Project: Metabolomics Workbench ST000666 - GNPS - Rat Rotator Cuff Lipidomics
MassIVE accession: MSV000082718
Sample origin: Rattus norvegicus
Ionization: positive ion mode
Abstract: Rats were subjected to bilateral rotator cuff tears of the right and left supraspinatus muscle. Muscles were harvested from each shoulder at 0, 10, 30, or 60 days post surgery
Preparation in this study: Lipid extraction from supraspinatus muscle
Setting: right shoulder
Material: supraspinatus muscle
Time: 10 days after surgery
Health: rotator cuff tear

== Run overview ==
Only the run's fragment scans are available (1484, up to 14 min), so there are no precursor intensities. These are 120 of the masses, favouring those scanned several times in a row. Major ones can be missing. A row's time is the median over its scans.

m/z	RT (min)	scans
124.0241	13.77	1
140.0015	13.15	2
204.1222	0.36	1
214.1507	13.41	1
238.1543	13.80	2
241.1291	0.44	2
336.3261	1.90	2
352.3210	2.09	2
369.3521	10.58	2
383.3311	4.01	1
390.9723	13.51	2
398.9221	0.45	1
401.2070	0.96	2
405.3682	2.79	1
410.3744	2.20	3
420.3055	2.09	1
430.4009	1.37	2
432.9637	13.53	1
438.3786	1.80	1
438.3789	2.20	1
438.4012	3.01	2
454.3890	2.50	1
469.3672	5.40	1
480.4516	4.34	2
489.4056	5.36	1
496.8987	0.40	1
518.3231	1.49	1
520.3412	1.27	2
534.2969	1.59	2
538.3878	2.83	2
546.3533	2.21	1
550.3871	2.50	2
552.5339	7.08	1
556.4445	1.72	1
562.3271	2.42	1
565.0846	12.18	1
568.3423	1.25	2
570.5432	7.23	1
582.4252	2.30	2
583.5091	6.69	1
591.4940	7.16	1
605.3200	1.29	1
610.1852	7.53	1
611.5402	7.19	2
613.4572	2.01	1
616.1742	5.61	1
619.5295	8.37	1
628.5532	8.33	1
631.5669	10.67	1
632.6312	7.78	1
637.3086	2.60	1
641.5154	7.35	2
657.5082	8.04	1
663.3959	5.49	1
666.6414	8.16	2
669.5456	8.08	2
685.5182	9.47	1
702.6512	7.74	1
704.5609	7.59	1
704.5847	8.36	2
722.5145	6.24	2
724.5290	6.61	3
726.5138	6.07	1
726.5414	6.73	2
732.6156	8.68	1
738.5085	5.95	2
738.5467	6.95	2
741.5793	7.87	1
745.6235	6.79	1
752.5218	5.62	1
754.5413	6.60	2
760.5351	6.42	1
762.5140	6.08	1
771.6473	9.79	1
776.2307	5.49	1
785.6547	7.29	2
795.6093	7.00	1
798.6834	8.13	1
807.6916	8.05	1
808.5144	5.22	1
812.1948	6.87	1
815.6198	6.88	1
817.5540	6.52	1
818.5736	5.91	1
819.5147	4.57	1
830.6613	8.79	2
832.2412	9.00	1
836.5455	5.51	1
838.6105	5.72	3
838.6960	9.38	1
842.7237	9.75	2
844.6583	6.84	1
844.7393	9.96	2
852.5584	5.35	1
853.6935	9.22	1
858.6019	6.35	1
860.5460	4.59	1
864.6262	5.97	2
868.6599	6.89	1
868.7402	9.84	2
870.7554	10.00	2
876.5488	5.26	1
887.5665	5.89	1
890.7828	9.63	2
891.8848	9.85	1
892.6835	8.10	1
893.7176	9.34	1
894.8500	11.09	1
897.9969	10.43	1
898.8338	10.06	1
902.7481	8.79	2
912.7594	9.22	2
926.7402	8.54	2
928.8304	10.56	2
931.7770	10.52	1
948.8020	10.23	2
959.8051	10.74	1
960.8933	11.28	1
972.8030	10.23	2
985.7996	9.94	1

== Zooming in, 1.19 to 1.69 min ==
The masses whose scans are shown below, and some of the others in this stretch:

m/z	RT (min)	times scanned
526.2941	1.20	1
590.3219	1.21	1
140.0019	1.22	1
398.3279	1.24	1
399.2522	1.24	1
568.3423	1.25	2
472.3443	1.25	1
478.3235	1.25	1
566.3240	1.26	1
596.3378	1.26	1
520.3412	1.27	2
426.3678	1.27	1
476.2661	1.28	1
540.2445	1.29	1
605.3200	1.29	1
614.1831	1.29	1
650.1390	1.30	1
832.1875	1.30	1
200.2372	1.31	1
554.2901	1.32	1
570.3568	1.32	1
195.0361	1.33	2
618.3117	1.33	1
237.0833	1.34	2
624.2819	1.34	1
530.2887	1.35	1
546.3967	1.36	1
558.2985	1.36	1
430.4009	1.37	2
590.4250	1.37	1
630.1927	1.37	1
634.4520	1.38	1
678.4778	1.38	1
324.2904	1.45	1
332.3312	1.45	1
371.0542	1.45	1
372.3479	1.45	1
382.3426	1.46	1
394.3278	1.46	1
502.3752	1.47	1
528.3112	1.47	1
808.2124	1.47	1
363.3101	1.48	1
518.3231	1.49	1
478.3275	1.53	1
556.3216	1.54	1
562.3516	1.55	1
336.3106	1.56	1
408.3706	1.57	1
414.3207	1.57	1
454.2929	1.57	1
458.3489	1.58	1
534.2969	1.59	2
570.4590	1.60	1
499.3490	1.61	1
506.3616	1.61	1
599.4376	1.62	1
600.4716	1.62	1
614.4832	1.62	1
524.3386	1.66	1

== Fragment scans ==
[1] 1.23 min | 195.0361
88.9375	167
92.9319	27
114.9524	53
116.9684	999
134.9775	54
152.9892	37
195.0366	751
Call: Reads as inorganic or metal-containing ion.

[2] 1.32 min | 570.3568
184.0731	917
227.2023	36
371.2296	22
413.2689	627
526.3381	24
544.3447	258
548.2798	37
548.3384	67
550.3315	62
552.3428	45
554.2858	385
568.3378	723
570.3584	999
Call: Tentative composition C30H53NO7P+. A better scan would help confirm this.

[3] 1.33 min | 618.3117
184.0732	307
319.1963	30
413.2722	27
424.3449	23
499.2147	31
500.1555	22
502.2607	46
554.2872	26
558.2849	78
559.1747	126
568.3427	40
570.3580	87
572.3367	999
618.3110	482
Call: Candidate ion formulas, none certain: C33H48NO8S+ 0.11. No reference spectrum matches.

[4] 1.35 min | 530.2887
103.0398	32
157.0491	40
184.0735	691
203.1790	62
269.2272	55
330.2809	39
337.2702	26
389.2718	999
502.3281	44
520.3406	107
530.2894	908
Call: Peaks explained: 389.2718 C24H37O4+, 203.1790 C15H23+, 184.0735 C5H15NO4P+. Composition C26H45NO8P+; not identified further. Class: Glycerophospholipids.

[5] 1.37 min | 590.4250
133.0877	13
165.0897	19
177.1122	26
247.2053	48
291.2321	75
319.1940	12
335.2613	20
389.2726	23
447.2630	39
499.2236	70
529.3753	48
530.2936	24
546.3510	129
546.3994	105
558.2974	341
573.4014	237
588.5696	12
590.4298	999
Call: Mass differences fit NH3 to 573.4014. Tentative composition C31H60NO9+. A better scan would help confirm this.

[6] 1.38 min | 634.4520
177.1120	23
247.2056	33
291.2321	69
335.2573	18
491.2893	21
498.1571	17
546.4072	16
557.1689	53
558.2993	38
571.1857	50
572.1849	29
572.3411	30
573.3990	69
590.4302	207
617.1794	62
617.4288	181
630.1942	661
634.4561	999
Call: Mass differences fit NH3 to 617.4288. Composition C33H64NO10+; not identified further. A better scan would help confirm this.

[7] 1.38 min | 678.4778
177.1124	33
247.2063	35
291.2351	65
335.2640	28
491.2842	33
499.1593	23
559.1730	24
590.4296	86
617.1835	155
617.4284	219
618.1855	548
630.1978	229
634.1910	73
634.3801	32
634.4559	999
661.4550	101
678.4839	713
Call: Tentative composition C35H68NO11+. A better scan would help confirm this.

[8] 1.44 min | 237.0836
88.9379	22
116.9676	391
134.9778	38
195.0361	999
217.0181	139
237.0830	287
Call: Reads as inorganic or metal-containing ion.

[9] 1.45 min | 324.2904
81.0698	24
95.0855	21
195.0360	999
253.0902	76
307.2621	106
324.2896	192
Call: Tentative composition C20H38NO2+. A better scan would help confirm this. Some main peaks are unassigned, so the spectrum may be mixed.

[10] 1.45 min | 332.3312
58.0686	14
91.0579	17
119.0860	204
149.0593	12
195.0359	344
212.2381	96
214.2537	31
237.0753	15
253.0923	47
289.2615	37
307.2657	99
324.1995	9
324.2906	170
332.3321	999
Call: Assigned product ions: 214.2537 C14H32N+, 212.2381 C14H30N+, 119.0860 C9H11+. Composition C23H42N+; not identified further.

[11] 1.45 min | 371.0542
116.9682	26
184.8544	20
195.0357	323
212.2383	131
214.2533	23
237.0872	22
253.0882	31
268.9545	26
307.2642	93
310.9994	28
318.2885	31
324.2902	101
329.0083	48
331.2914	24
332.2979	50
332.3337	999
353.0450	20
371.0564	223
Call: Tentative composition C22H11O6+. Possibly formed in the source. Some main peaks are unassigned, so the spectrum may be mixed.

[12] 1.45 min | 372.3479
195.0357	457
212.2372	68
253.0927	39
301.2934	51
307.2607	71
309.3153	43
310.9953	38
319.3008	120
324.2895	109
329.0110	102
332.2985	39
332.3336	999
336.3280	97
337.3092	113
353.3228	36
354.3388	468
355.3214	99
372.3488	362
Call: Mass differences fit H2O to 354.3388. Fragments: 354.3388 C22H44NO2+, 319.3008 C22H39O+. Composition C22H46NO3+; not identified further. Some main peaks are unassigned, so the spectrum may be mixed.

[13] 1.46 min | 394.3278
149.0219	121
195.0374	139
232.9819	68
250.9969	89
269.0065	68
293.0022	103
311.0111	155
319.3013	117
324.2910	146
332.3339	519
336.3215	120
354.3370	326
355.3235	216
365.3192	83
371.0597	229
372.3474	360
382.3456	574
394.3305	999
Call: Tentative composition C22H45NNaO3+. This ion alone may not settle the call. Some main peaks are unassigned, so the spectrum may be mixed.

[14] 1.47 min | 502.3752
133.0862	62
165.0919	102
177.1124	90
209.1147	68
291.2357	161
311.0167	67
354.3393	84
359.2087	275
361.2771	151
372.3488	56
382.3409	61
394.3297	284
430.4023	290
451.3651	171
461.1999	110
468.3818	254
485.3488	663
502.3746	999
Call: Mass differences fit NH3 to 485.3488. Peaks explained: 485.3488 C27H49O7+, 359.2087 C18H31O7+, 354.3393 C22H44NO2+, 165.0919 C10H13O2+. Tentative composition C27H52NO7+.

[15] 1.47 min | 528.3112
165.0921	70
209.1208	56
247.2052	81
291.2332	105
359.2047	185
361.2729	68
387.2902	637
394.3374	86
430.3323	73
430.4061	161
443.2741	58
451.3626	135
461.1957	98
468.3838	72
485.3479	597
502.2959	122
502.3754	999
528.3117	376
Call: Peaks explained: 502.2959 C25H45NO7P+, 387.2902 C25H39O3+, 291.2332 C19H31O2+, 247.2052 C17H27O+. Lipid: LPE 22:5 (C27H46NO7P, [M+H]+).

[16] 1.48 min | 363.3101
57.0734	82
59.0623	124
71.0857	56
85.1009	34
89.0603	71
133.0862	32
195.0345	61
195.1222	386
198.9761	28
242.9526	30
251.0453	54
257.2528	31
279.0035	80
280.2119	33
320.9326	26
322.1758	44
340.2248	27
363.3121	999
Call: Fragments: 85.1009 C6H13+, 71.0857 C5H11+. Composition C20H43O5+; not identified further.

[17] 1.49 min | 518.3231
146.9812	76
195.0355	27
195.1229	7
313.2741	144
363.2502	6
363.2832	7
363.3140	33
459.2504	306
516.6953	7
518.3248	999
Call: Mass differences fit C3H9N to 459.2504. Assigned ions: 459.2504 C21H41NaO7P+, 313.2741 C19H37O3+. Tentatively the lipid LPC 16:0 (C24H50NO7P, [M+Na]+).

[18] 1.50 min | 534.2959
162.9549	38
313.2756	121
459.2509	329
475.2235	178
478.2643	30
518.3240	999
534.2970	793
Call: Mass differences fit C3H9N to 475.2235. Assigned ions: 475.2235 C21H41KO7P+, 313.2756 C19H37O3+. Tentative composition C24H50KNO7P+.

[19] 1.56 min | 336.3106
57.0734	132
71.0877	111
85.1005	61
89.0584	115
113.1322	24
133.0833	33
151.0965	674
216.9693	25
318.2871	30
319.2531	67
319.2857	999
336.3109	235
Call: Mass differences fit NH3 to 319.2857. Tentative composition C18H42NO4+. This ion alone may not settle the call.

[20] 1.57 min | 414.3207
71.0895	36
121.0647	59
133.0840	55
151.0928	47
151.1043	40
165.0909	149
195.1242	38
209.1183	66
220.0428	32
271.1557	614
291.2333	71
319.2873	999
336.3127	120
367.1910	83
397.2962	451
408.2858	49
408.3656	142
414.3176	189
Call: Mass differences fit NH3 to 397.2962. Fragments: 397.2962 C23H41O5+, 271.1557 C14H23O5+, 209.1183 C12H17O3+, 165.0909 C10H13O2+, 121.0647 C8H9O+. Tentative composition C23H44NO5+.

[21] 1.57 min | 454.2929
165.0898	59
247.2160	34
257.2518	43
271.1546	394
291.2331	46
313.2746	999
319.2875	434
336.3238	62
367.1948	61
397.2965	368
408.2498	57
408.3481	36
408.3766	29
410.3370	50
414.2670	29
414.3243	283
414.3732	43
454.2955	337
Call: Fragments: 313.2746 C19H37O3+, 291.2331 C19H31O2+. Level 3: LPE 16:0 | C21H44NO7P | [M+H]+. The spectrum gives chain length, not branching or attachment site.

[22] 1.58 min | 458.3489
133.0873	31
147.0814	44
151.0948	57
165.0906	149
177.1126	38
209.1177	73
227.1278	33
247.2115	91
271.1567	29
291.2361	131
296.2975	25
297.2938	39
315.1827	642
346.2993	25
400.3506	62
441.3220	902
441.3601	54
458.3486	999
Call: Mass differences fit NH3 to 441.3220. Likely formula C25H44O6 ([M+NH4]+, ion C25H48NO6+). A better scan would help confirm this.
Possible structures for C25H44O6 [M+NH4]+ (probability):
- CCCCCCCCCc1ccc(OCCOCCOCCOCCOCCO)cc1: 0.16
- CCCCCCC(C)(C)c1ccc(OCCOCCOCCOCCOCCO)cc1: 0.05
- other: 0.79

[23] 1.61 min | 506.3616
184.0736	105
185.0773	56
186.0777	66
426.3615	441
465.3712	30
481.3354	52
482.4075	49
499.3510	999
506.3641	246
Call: Likely formula C26H52NO6P ([M+H]+, ion C26H53NO6P+). Some main peaks are unassigned, so the spectrum may be mixed.

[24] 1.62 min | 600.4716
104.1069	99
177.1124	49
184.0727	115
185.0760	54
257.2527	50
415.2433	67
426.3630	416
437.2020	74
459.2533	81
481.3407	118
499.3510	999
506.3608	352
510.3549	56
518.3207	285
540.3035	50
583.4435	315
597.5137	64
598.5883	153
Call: [M+NH4]+ of C30H62O10; probably Polidocanol, CCCCCCCCCCCCOCCOCCOCCOCCOCCOCCOCCOCCOCCO or a near isomer. A better scan would help confirm this.
Possible structures for C30H62O10 [M+NH4]+ (probability):
- Polidocanol, CCCCCCCCCCCCOCCOCCOCCOCCOCCOCCOCCOCCOCCO: 0.42
- other: 0.58

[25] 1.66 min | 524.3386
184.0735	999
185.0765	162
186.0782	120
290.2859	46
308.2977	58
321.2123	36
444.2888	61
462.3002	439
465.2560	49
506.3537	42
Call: Peaks explained: 462.3002 C23H45NO6P+, 184.0735 C5H15NO4P+. Likely formula C25H50NO8P ([M+H]+, ion C25H51NO8P+).

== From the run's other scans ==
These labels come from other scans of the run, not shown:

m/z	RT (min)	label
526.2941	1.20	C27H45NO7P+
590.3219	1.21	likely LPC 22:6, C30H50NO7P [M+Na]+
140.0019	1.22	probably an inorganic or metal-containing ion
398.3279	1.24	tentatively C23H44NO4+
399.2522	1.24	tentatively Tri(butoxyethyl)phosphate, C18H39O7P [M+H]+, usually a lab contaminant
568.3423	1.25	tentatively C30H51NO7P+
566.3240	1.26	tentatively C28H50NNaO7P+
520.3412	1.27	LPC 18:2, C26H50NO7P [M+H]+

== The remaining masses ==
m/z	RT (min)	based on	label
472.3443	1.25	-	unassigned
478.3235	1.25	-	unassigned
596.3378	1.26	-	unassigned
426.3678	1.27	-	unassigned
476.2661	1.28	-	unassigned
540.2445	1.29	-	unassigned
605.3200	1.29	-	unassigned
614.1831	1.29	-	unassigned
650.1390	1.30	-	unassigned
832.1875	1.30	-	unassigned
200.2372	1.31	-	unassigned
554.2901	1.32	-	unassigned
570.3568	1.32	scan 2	tentatively C30H53NO7P+
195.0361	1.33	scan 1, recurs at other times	probably an inorganic or metal-containing ion (perhaps background, or a peak's tail)
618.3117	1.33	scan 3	unassigned
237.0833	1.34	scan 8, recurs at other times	probably an inorganic or metal-containing ion (perhaps background, or a peak's tail)
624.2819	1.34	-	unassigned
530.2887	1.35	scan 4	C26H45NO8P+
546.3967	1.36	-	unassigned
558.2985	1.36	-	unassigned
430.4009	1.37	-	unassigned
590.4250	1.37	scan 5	tentatively C31H60NO9+
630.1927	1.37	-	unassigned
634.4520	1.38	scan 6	probably C33H64NO10+
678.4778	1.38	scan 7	tentatively C35H68NO11+
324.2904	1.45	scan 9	tentatively C20H38NO2+ (the spectrum may be mixed)
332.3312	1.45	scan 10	probably C23H42N+
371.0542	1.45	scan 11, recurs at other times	tentatively C22H11O6+ (the spectrum may be mixed) (perhaps background, or a peak's tail)
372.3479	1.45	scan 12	probably C22H46NO3+ (the spectrum may be mixed)
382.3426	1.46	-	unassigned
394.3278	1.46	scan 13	tentatively C22H45NNaO3+ (the spectrum may be mixed)
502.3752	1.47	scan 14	tentatively C27H52NO7+
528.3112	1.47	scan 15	LPE 22:5, C27H46NO7P [M+H]+
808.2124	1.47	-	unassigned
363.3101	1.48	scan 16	probably C20H43O5+
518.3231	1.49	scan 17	tentatively LPC 16:0, C24H50NO7P [M+Na]+
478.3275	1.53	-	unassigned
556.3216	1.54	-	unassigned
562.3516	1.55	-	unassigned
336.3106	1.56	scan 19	tentatively C18H42NO4+
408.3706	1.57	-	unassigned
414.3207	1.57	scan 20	tentatively C23H44NO5+
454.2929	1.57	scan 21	LPE 16:0, C21H44NO7P [M+H]+
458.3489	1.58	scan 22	probably C25H44O6 [M+NH4]+
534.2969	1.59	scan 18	tentatively C24H50KNO7P+
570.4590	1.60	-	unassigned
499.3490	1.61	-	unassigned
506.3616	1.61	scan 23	probably C26H52NO6P [M+H]+ (the spectrum may be mixed)
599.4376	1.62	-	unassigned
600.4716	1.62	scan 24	likely Polidocanol or an isomer, C30H62O10 [M+NH4]+, usually a lab contaminant
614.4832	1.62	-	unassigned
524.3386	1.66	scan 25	probably C25H50NO8P [M+H]+